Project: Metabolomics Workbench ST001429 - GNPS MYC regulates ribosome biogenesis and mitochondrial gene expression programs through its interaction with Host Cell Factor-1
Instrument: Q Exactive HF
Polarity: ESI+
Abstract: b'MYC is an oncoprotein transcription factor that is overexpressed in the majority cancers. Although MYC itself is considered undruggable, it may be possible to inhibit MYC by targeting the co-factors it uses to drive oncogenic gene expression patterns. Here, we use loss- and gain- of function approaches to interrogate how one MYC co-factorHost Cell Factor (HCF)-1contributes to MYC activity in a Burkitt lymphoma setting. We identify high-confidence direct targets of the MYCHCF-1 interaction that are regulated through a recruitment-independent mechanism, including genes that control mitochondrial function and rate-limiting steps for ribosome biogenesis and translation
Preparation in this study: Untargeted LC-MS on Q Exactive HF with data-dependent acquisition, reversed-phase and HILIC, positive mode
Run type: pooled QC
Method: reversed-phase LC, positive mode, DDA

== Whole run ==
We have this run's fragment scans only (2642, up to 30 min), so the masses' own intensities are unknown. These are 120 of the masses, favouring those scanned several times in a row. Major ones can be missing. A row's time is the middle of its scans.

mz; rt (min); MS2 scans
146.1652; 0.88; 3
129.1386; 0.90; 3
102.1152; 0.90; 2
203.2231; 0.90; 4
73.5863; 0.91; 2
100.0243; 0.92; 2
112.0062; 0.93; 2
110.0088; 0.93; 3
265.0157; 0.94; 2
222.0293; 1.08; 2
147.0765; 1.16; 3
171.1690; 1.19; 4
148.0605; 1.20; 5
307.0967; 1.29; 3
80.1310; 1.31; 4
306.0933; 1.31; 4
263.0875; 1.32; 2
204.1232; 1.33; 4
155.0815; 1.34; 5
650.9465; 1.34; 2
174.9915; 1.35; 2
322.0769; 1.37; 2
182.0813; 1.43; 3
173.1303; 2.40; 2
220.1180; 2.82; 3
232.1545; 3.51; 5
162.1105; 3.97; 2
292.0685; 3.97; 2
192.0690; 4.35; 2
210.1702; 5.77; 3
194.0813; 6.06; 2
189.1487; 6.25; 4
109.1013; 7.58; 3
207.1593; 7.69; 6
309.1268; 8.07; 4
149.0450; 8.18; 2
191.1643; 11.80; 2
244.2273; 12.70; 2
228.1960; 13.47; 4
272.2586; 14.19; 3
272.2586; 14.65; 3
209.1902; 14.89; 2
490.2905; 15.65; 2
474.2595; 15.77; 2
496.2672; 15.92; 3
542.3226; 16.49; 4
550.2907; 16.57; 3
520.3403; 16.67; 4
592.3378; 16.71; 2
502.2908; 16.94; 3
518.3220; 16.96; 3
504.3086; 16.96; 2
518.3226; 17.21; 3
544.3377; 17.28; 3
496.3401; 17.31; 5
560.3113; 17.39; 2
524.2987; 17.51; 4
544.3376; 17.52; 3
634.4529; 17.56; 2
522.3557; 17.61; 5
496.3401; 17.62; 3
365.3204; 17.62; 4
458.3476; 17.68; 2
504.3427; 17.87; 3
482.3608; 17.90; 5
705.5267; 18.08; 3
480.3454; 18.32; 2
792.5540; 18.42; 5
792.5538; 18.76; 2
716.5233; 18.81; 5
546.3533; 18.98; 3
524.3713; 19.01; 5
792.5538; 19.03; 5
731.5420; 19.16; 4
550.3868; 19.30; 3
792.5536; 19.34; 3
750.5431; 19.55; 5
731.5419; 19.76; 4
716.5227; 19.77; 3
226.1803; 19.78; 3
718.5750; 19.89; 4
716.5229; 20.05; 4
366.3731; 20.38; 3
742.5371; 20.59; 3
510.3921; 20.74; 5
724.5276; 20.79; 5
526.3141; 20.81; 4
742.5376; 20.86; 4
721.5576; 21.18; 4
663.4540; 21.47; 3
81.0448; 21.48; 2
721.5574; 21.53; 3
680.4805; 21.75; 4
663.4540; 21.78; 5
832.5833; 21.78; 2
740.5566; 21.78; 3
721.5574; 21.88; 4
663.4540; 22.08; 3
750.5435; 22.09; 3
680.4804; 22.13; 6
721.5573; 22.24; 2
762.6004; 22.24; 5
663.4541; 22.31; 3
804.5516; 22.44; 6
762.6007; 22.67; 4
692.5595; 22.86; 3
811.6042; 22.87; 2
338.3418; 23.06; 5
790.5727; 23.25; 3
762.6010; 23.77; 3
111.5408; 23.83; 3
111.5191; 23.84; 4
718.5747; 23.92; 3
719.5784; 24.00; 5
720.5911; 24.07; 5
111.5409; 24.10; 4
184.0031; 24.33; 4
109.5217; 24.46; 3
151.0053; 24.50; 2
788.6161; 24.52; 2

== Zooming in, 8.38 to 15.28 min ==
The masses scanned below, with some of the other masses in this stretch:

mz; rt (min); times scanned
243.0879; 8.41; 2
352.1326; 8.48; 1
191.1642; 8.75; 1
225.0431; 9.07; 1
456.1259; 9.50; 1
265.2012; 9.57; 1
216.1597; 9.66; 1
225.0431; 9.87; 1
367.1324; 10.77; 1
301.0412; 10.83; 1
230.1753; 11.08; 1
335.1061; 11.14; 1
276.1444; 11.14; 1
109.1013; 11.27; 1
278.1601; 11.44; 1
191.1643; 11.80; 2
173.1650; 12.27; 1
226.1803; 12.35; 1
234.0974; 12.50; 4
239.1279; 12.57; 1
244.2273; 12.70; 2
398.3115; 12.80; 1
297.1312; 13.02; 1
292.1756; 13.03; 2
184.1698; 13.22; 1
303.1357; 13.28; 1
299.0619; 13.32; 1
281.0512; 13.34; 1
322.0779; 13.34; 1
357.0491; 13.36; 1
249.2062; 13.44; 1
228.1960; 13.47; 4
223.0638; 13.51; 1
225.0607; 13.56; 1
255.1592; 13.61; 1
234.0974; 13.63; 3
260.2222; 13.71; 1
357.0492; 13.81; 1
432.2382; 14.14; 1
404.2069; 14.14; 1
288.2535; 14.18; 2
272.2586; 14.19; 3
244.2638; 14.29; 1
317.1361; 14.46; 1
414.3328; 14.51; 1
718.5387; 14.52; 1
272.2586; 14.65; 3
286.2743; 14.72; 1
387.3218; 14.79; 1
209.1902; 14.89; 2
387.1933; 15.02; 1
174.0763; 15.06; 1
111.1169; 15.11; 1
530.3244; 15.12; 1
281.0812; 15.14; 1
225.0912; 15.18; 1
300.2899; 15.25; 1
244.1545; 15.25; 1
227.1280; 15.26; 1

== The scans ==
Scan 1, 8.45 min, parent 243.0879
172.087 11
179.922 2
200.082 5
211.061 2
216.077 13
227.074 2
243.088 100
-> Best structure, with high confidence: lumichrome, Cc1cc2nc3[nH]c(=O)[nH]c(=O)c3nc2cc1C (C12H10N4O2, [M+H]+). Likely class: Pteridines and derivatives.
Candidates for C12H10N4O2 [M+H]+, with the chance of each: lumichrome, Cc1cc2nc3[nH]c(=O)[nH]c(=O)c3nc2cc1C 0.92; other 0.08
Peaks: 172.087 = C10H10N3+ loss of C2HNO2; 200.082 = C11H10N3O+ loss of HNCO; 211.061 = C11H7N4O+ loss of CH4O; 216.077 = C11H10N3O2+ loss of HCN; 243.088 = C12H11N4O2+ precursor

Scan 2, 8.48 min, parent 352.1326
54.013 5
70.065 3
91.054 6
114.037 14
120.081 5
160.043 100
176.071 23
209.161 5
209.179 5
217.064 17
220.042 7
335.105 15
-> The ion is C16H22N3O4S+.
Peaks: 91.054 = C7H7+; 114.037 = C5H8NS+; 120.081 = C8H10N+; 160.043 = C6H10NO2S+; 176.071 = C10H10NO2+; 335.105 = C16H19N2O4S+ loss of NH3

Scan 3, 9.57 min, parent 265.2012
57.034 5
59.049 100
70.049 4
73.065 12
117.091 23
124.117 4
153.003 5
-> Ion C13H29O5+, likely [M+H]+ of C13H28O5; structure open. Likely class: Organooxygen compounds.
Candidates for C13H28O5 [M+H]+, with the chance of each: COCC(C)OCC(C)OCC(C)OCC(C)O 0.09; 2-[2-[2-(2-methoxypropoxy)propoxy]propoxy]propan-1-ol, COC(C)COC(C)COC(C)COC(C)CO 0.08; other 0.83
Peaks: 57.034 = C3H5O+; 59.049 = C3H7O+; 73.065 = C4H9O+; 117.091 = C6H13O2+

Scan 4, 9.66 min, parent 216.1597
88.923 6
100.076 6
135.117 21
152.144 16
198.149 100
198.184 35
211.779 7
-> Ion C11H22NO3+, likely [M+H]+ of C11H21NO3; structure open.
Peaks: 100.076 = C5H10NO+; 135.117 = C10H15+; 152.144 = C10H18N+ loss of CH2O2 + H2O; 198.149 = C11H20NO2+ loss of H2O

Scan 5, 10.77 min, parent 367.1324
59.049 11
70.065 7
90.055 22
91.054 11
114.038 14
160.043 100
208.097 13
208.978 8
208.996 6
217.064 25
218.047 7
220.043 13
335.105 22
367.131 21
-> [M+H]+ of C17H22N2O5S; best candidate, uncertain: COC(=O)C(NC(=O)Cc1ccccc1)C1NC(C(=O)O)C(C)(C)S1.
Candidates for C17H22N2O5S [M+H]+, with the chance of each: COC(=O)C(NC(=O)Cc1ccccc1)C1NC(C(=O)O)C(C)(C)S1 0.62; other 0.38
Peaks: 59.049 = C3H7O+; 70.065 = C4H8N+; 90.055 = C3H8NO2+; 91.054 = C7H7+; 114.038 = C5H8NS+; 160.043 = C6H10NO2S+; 208.097 = C11H14NO3+; 220.043 = C11H10NO2S+; 367.131 = C17H23N2O5S+ precursor

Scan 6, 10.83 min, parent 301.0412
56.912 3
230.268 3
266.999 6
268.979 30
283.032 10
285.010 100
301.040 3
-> Reads as siloxane background ion.

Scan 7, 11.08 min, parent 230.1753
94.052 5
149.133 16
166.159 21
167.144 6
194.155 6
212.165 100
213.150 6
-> Ion C12H24NO3+, likely [M+H]+ of C12H23NO3; structure open. Likely class: Fatty Acyls.
Candidates for C12H23NO3 [M+H]+, with the chance of each: 12-amino-12-oxododecanoic acid, NC(=O)CCCCCCCCCCC(=O)O (in silico) 0.21; other 0.79
Peaks: 149.133 = C11H17+; 166.159 = C11H20N+ loss of CH2O2 + H2O; 167.144 = C11H19O+ loss of CH5NO2; 194.155 = C12H20NO+ loss of 2 H2O; 212.165 = C12H22NO2+ loss of H2O

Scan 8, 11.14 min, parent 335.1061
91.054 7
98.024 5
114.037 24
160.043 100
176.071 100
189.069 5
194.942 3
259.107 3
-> Level 2: Penicillin G | C16H18N2O4S | [M+H]+ | CC1(C)SC2C(NC(=O)Cc3ccccc3)C(=O)N2C1C(=O)O.
Peaks: 91.054 = C7H7+ benzyl/tropylium; 98.024 = C4H4NO2+; 114.037 = C5H8NS+; 160.043 = C6H10NO2S+; 176.071 = C10H10NO2+

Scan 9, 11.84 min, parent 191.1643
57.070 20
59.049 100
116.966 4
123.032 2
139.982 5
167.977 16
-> Ion C10H23O3+, likely [M+H]+ of C10H22O3; structure open. Likely class: Organooxygen compounds.
Candidates for C10H22O3 [M+H]+, with the chance of each: 1-(1-butoxypropan-2-yloxy)propan-2-ol, CCCCOCC(C)OCC(C)O 0.21; 3-(3-butoxypropoxy)propan-1-ol, CCCCOCCCOCCCO (in silico) 0.05; 2-(2-butoxypropoxy)propan-1-ol, CCCCOC(C)COC(C)CO 0.04; other 0.70
Peaks: 57.070 = C4H9+; 59.049 = C3H7O+

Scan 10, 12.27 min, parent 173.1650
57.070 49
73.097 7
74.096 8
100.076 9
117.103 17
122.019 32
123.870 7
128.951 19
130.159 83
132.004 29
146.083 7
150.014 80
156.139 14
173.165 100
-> Ion C9H21N2O+, likely [M+H]+ of C9H20N2O; structure open. Likely class: Organic carbonic acids and derivatives.
Candidates for C9H20N2O [M+H]+, with the chance of each: 1,1-dibutylurea, CCCCN(CCCC)C(N)=O 0.52; other 0.48
Peaks: 57.070 = C4H9+; 74.096 = C4H12N+ loss of C5H9NO; 100.076 = C5H10NO+ loss of C4H11N; 117.103 = C5H13N2O+ loss of C4H8; 130.159 = C8H20N+ loss of HNCO; 156.139 = C9H18NO+ loss of NH3; 173.165 = C9H21N2O+ precursor

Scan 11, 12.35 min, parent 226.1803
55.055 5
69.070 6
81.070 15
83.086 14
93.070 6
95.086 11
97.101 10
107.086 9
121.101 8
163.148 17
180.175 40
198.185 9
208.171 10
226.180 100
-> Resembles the [M+H-H2O]+ spectrum of FA 13:1;O2 (m/z 227.1642); the precursor differs by +HN -O. 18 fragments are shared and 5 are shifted. That gives C13H24NO2+. Likely change: O replaced by NH (such as acid to amide). The link is tentative.
Peaks: 55.055 = C4H7+; 69.070 = C5H9+; 81.070 = C6H9+; 83.086 = C6H11+; 93.070 = C7H9+; 95.086 = C7H11+; 97.101 = C7H13+; 107.086 = C8H11+; 121.101 = C9H13+; 163.148 = C12H19+ loss of CH5NO2; 180.175 = C12H22N+ loss of CH2O2; 226.180 = C13H24NO2+ precursor

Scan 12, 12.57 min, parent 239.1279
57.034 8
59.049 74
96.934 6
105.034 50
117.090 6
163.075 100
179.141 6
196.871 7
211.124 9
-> Ion C13H19O4+, likely [M+H]+ of C13H18O4; structure open.
Candidates for C13H18O4 [M+H]+, with the chance of each: 2-[2-(2-methoxyethoxy)ethoxy]-1-phenylethanone, COCCOCCOCC(=O)c1ccccc1 0.14; 1-(2-hydroxypropoxy)propan-2-yl benzoate, CC(O)COCC(C)OC(=O)c1ccccc1 0.09; other 0.77
Peaks: 57.034 = C3H5O+; 59.049 = C3H7O+; 105.034 = C7H5O+; 117.090 = C6H13O2+; 163.075 = C10H11O2+ loss of C3H8O2

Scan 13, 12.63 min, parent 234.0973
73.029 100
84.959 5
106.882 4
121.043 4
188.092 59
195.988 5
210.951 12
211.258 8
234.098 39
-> The ion is C9H16NO6+. Likely class: Carboxylic acids and derivatives.
Candidates for C9H15NO6 [M+H]+, with the chance of each: 2-[bis(2-formyloxyethyl)amino]ethyl formate, O=COCCN(CCOC=O)CCOC=O 0.07; 3-[bis(2-carboxyethyl)amino]propanoic acid, O=C(O)CCN(CCC(=O)O)CCC(=O)O 0.07; other 0.86
Peaks: 73.029 = C3H5O2+; 188.092 = C8H14NO4+ loss of CH2O2; 234.098 = C9H16NO6+ precursor

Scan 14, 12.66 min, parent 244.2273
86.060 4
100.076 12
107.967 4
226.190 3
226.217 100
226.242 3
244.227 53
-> Ion C14H30NO2+, likely [M+H]+ of C14H29NO2; structure open.
Peaks: 86.060 = C4H8NO+; 100.076 = C5H10NO+; 226.217 = C14H28NO+ loss of H2O; 244.227 = C14H30NO2+ precursor

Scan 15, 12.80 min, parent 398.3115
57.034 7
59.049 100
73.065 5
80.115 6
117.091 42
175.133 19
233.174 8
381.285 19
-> Tentatively COC(C)COC(C)COC(C)COC(C)COC(C)COC(C)CO or a related isomer (C19H40O7, [M+NH4]+). Likely class: Organooxygen compounds.
Candidates for C19H40O7 [M+NH4]+, with the chance of each: COC(C)COC(C)COC(C)COC(C)COC(C)COC(C)CO 0.06; COCC(C)OCC(C)OCC(C)OCC(C)OCC(C)OCC(C)O 0.04; other 0.90
Peaks: 57.034 = C3H5O+; 59.049 = C3H7O+; 73.065 = C4H9O+; 117.091 = C6H13O2+; 175.133 = C9H19O3+; 381.285 = C19H41O7+ loss of NH3

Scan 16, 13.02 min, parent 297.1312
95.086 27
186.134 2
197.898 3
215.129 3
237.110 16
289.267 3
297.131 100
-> Ion C13H22NaO6+, likely [M+Na]+ of C13H22O6; structure open. Likely class: Carboxylic acids and derivatives.
Candidates for C13H22O6 [M+Na]+, with the chance of each: 4,7-diacetyloxyheptyl acetate, CC(=O)OCCCC(CCCOC(C)=O)OC(C)=O 0.04; 2,2-bis(acetyloxymethyl)pentyl acetate, CCCC(COC(C)=O)(COC(C)=O)COC(C)=O 0.04; (3,5-diacetyloxy-2,4-dimethylpentyl) acetate, CC(=O)OCC(C)C(OC(C)=O)C(C)COC(C)=O 0.04; CCCCC(OC(C)=O)C(COC(C)=O)OC(C)=O (in silico) 0.03; other 0.85
Peaks: 95.086 = C7H11+; 237.110 = C11H18NaO4+ loss of C2H4O2; 297.131 = C13H22NaO6+ precursor

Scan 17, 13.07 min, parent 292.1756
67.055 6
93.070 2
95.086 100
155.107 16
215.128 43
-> Comes out with scan 16, and the two masses fit one molecule, C13H22O6, as [M+Na]+ there and [M+NH4]+ here. That would make the ion C13H26NO6+.
Peaks: 67.055 = C5H7+; 95.086 = C7H11+; 155.107 = C9H15O2+; 215.128 = C11H19O4+ loss of C2H7NO2

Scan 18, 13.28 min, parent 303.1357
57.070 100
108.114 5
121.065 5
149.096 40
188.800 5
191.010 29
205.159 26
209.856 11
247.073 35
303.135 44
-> Ion formula probably C14H24O5P+.
Candidates for C14H23O5P [M+H]+, with the chance of each: (3,5-ditert-butyl-4-hydroxyphenyl) dihydrogen phosphate, CC(C)(C)c1cc(OP(=O)(O)O)cc(C(C)(C)C)c1O 0.19; CC(C)(C)c1cc(OP(=O)(O)O)c(C(C)(C)C)cc1O (in silico) 0.04; other 0.77
Peaks: 57.070 = C4H9+; 121.065 = C8H9O+; 149.096 = C10H13O+; 191.010 = C6H8O5P+; 205.159 = C14H21O+ loss of H3PO4; 247.073 = C10H16O5P+ loss of C4H8; 303.135 = C14H24O5P+ precursor

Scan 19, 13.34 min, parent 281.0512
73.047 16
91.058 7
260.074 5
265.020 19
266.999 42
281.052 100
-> Reads as siloxane background ion.

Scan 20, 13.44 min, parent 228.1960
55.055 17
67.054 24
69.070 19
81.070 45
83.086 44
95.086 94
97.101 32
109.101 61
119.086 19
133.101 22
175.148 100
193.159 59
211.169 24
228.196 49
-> The ion is C13H26NO2+. Likely class: Fatty Acyls.
Peaks: 55.055 = C4H7+; 67.054 = C5H7+; 69.070 = C5H9+; 81.070 = C6H9+; 83.086 = C6H11+; 95.086 = C7H11+; 97.101 = C7H13+; 109.101 = C8H13+; 119.086 = C9H11+; 133.101 = C10H13+; 175.148 = C13H19+ loss of 2 H2O + NH3; 193.159 = C13H21O+ loss of H2O + NH3; 211.169 = C13H23O2+ loss of NH3; 228.196 = C13H26NO2+ precursor

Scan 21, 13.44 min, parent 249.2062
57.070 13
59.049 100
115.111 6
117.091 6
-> Ion C13H29O4+, likely [M+H]+ of C13H28O4; structure open. Likely class: Organooxygen compounds.
Candidates for C13H28O4 [M+H]+, with the chance of each: Tri(propylene glycol) butyl ether, CCCCOCC(C)OCC(C)OCC(C)O 0.11; 2-[2-(2-butoxypropoxy)propoxy]propan-1-ol, CCCCOC(C)COC(C)COC(C)CO 0.04; 3-[3-(3-butoxypropoxy)propoxy]propan-1-ol, CCCCOCCCOCCCOCCCO 0.03; other 0.82
Peaks: 57.070 = C4H9+; 59.049 = C3H7O+; 115.111 = C7H15O+; 117.091 = C6H13O2+

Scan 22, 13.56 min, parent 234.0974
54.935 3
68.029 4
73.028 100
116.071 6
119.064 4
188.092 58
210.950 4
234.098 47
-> The ion is C9H16NO6+.
Candidates for C9H15NO6 [M+H]+, with the chance of each: 2-[bis(2-formyloxyethyl)amino]ethyl formate, O=COCCN(CCOC=O)CCOC=O 0.42; 3-[bis(2-formyloxyethyl)amino]propanoic acid, O=COCCN(CCOC=O)CCC(=O)O 0.05; 3-[bis(2-carboxyethyl)amino]propanoic acid, O=C(O)CCN(CCC(=O)O)CCC(=O)O 0.04; other 0.49
Peaks: 73.028 = C3H5O2+; 116.071 = C5H10NO2+; 188.092 = C8H14NO4+ loss of CH2O2; 234.098 = C9H16NO6+ precursor

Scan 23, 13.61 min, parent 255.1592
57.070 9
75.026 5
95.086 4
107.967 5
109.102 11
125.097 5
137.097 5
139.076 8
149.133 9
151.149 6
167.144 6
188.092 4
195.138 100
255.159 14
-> Ion C14H23O4+, likely [M+H]+ of C14H22O4; structure open.
Peaks: 57.070 = C4H9+; 95.086 = C7H11+; 109.102 = C8H13+; 125.097 = C8H13O+; 137.097 = C9H13O+; 139.076 = C8H11O2+; 149.133 = C11H17+; 151.149 = C11H19+; 167.144 = C11H19O+ loss of C3H4O3; 195.138 = C12H19O2+ loss of C2H4O2; 255.159 = C14H23O4+ precursor

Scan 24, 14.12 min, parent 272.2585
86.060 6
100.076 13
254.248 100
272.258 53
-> Ion C16H34NO2+, likely [M+H]+ of C16H33NO2; structure open.
Candidates for C16H33NO2 [M+H]+, with the chance of each: CCCCCCCCCCCCN1CCOC(O)C1 (in silico) 0.11; other 0.89
Peaks: 86.060 = C4H8NO+; 100.076 = C5H10NO+; 254.248 = C16H32NO+ loss of H2O; 272.258 = C16H34NO2+ precursor

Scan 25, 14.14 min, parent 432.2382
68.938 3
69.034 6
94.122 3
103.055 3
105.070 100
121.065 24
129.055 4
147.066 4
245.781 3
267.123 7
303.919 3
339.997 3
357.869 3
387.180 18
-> Ion formula probably C24H34NO6+.
Peaks: 69.034 = C4H5O+; 105.070 = C8H9+; 121.065 = C8H9O+; 147.066 = C6H11O4+; 267.123 = C14H19O5+; 387.180 = C22H27O6+ loss of C2H7N

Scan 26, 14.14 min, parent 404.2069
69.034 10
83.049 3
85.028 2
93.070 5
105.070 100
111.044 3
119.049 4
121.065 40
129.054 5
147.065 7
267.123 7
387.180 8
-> Ion C22H30NO6+, likely [M+NH4]+ of C22H26O6; structure open.
Candidates for C22H26O6 [M+NH4]+, with the chance of each: Cc1ccc(C2OC3COC(c4ccc(C)cc4)OC3C(C(O)CO)O2)cc1 0.47; Cc1ccc(C2OCC(C(O)C(O)C3COC(c4ccc(C)cc4)O3)O2)cc1 0.09; Cc1ccccc1C1OC2COC(c3ccccc3C)OC2C(C(O)CO)O1 0.04; Cc1ccc(C2OCC(C3OC(c4ccc(C)cc4)OC3C(O)CO)O2)cc1 0.03; other 0.37
Peaks: 69.034 = C4H5O+; 93.070 = C7H9+; 105.070 = C8H9+; 121.065 = C8H9O+; 129.054 = C6H9O3+; 147.065 = C6H11O4+; 267.123 = C14H19O5+; 387.180 = C22H27O6+ loss of NH3

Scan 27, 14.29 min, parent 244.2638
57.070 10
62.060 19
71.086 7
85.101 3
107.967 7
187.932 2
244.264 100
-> Ion C15H34NO+, likely [M+H]+ of C15H33NO; structure open.
Candidates for C15H33NO [M+H]+, with the chance of each: 2-(tridecan-2-ylamino)ethanol, CCCCCCCCCCCC(C)NCCO 0.15; other 0.85
Peaks: 57.070 = C4H9+; 62.060 = C2H8NO+; 71.086 = C5H11+; 85.101 = C6H13+; 244.264 = C15H34NO+ precursor

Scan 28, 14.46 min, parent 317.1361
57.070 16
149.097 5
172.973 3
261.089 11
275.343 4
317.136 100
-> Ion formula probably C16H22NaO5+.
Peaks: 57.070 = C4H9+; 149.097 = C10H13O+; 317.136 = C16H22NaO5+ precursor

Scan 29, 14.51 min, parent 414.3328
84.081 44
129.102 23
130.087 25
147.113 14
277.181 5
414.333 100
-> Ion C22H44N3O4+, likely [M+H]+ of C22H43N3O4; structure open. Likely class: Carboxylic acids and derivatives.
Candidates for C22H43N3O4 [M+H]+, with the chance of each: CCCCCCCCCCCCCC(=O)NCC(=O)NC(CCCCN)C(=O)O (in silico) 0.22; other 0.78
Peaks: 84.081 = C5H10N+; 129.102 = C6H13N2O+; 130.087 = C6H12NO2+; 147.113 = C6H15N2O2+; 414.333 = C22H44N3O4+ precursor

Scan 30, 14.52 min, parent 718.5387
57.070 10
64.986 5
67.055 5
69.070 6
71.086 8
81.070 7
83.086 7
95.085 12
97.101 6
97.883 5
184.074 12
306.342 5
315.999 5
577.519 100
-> The ion is C39H77NO8P+. Likely class: Glycerophospholipids.
Peaks: 57.070 = C4H9+; 67.055 = C5H7+; 69.070 = C5H9+; 71.086 = C5H11+; 81.070 = C6H9+; 83.086 = C6H11+; 95.085 = C7H11+; 97.101 = C7H13+; 184.074 = C5H15NO4P+; 577.519 = C37H69O4+

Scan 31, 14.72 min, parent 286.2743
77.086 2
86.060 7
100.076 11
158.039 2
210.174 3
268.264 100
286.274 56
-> Ion C17H36NO2+, likely [M+H]+ of C17H35NO2; structure open.
Peaks: 86.060 = C4H8NO+; 100.076 = C5H10NO+; 268.264 = C17H34NO+ loss of H2O; 286.274 = C17H36NO2+ precursor

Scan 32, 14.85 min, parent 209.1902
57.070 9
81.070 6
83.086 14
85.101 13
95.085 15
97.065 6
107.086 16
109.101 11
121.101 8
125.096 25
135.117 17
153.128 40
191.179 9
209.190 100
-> The ion is C14H25O+.
Candidates for C14H26O2 [M+H-H2O]+, with the chance of each: 2,4,7,9-Tetramethyl-5-decyne-4,7-diol, CC(C)CC(C)(O)C#CC(C)(O)CC(C)C 0.21; other 0.79
Peaks: 57.070 = C4H9+; 81.070 = C6H9+; 83.086 = C6H11+; 85.101 = C6H13+; 95.085 = C7H11+; 97.065 = C6H9O+; 107.086 = C8H11+; 109.101 = C8H13+; 121.101 = C9H13+ loss of C5H12O; 125.096 = C8H13O+ loss of C6H12; 135.117 = C10H15+ loss of C4H10O; 153.128 = C10H17O+ loss of C4H8; 191.179 = C14H23+ loss of H2O; 209.190 = C14H25O+ precursor

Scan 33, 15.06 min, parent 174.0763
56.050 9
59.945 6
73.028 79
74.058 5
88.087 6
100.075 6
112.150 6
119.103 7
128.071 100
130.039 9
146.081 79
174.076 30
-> The ion is C7H12NO4+.
Peaks: 56.050 = C3H6N+; 73.028 = C3H5O2+; 100.075 = C5H10NO+ loss of C2H2O3; 128.071 = C6H10NO2+ loss of CH2O2; 146.081 = C6H12NO3+ loss of CO; 174.076 = C7H12NO4+ precursor

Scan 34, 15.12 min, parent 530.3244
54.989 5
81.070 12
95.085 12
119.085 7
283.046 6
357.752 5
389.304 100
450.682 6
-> Lipid: LPE 22:4 (C27H48NO7P, [M+H]+). The chain is known only by its carbons and double bonds.
Peaks: 81.070 = C6H9+; 95.085 = C7H11+; 119.085 = C9H11+; 389.304 = C25H41O3+

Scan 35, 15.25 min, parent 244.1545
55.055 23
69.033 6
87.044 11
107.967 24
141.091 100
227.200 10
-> Tentatively Butane-1,4-diyl bis(2-methylprop-2-enoate), C=C(C)C(=O)OCCCCOC(=O)C(=C)C or a related isomer (C12H18O4, [M+NH4]+).
Candidates for C12H18O4 [M+NH4]+, with the chance of each: Butane-1,4-diyl bis(2-methylprop-2-enoate), C=C(C)C(=O)OCCCCOC(=O)C(=C)C 0.40; 1,3-Butyleneglycol dimethacrylate, C=C(C)C(=O)OCCC(C)OC(=O)C(=C)C 0.27; other 0.33
Peaks: 55.055 = C4H7+; 69.033 = C4H5O+; 87.044 = C4H7O2+; 141.091 = C8H13O2+

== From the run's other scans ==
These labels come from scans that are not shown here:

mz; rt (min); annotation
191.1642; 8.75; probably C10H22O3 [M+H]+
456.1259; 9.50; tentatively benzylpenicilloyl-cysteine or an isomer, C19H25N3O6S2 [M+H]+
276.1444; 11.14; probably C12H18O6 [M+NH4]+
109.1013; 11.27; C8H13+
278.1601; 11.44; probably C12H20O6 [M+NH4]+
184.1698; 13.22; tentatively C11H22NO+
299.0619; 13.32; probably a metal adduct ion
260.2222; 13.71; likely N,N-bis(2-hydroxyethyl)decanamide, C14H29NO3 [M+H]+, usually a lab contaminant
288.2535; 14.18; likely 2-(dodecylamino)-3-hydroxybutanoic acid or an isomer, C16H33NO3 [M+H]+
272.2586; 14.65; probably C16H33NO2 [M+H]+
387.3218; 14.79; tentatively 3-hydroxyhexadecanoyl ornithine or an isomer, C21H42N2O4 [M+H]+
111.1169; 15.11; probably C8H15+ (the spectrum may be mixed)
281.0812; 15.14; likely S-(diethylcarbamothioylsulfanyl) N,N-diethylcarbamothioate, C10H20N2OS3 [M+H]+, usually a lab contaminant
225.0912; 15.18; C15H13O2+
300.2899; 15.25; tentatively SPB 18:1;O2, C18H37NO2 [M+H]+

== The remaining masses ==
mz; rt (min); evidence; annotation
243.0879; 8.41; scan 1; lumichrome, C12H10N4O2 [M+H]+
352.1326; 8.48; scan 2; C16H22N3O4S+
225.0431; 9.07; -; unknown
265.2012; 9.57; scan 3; probably C13H28O5 [M+H]+
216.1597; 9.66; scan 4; probably C11H21NO3 [M+H]+
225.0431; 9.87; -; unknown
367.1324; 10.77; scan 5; tentatively COC(=O)C(NC(=O)Cc1ccccc1)C1NC(C(=O)O)C(C)(C)S1, C17H22N2O5S [M+H]+
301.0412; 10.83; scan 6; probably a siloxane background ion
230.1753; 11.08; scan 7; probably C12H23NO3 [M+H]+
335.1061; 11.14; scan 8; putatively Penicillin G, C16H18N2O4S [M+H]+
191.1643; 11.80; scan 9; probably C10H22O3 [M+H]+
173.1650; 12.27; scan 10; probably C9H20N2O [M+H]+
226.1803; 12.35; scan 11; C13H24NO2+
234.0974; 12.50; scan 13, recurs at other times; C9H16NO6+ (perhaps background, or a peak's tail)
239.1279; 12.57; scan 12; probably C13H18O4 [M+H]+
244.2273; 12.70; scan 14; probably C14H29NO2 [M+H]+
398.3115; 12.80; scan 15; tentatively COC(C)COC(C)COC(C)COC(C)COC(C)COC(C)CO or an isomer, C19H40O7 [M+NH4]+, usually a lab contaminant
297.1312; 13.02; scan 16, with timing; probably [M+Na]+ of the molecule that gives 292.1756 (C13H22O6)
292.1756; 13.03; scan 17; probably C13H22O6 [M+NH4]+
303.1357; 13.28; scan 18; tentatively C14H24O5P+
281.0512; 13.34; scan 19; probably a siloxane background ion
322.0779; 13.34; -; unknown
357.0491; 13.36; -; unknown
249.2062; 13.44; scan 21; probably C13H28O4 [M+H]+
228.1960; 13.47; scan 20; C13H26NO2+
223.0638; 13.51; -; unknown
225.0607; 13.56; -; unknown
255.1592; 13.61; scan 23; probably C14H22O4 [M+H]+
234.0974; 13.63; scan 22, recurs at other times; C9H16NO6+ (perhaps background, or a peak's tail)
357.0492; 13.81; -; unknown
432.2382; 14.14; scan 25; tentatively C24H34NO6+
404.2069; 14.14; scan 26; probably C22H26O6 [M+NH4]+
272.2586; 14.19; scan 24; probably C16H33NO2 [M+H]+
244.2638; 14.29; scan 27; probably C15H33NO [M+H]+
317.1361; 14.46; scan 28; tentatively C16H22NaO5+
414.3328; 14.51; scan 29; probably C22H43N3O4 [M+H]+
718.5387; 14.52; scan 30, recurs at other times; C39H77NO8P+ (perhaps background, or a peak's tail)
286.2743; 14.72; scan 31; probably C17H35NO2 [M+H]+
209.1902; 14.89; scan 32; C14H25O+
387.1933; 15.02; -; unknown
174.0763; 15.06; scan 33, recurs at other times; C7H12NO4+ (perhaps background, or a peak's tail)
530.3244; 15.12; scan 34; LPE 22:4, C27H48NO7P [M+H]+
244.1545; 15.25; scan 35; tentatively Butane-1,4-diyl bis(2-methylprop-2-enoate) or an isomer, C12H18O4 [M+NH4]+, usually a lab contaminant
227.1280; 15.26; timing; probably [M+H]+ of the molecule that gives 244.1545 (tentatively Butane-1,4-diyl bis(2-methylprop-2-enoate) or an isomer), usually a lab contaminant

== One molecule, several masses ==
- At 13.03 min, 2 masses probably come from one molecule, C13H22O6: 292.1756 [M+NH4]+ and 297.1312 [M+Na]+.
- At 15.25 min, 2 masses probably come from one molecule, tentatively Butane-1,4-diyl bis(2-methylprop-2-enoate) or an isomer (C12H18O4), usually a lab contaminant: 244.1545 [M+NH4]+ and 227.1280 [M+H]+.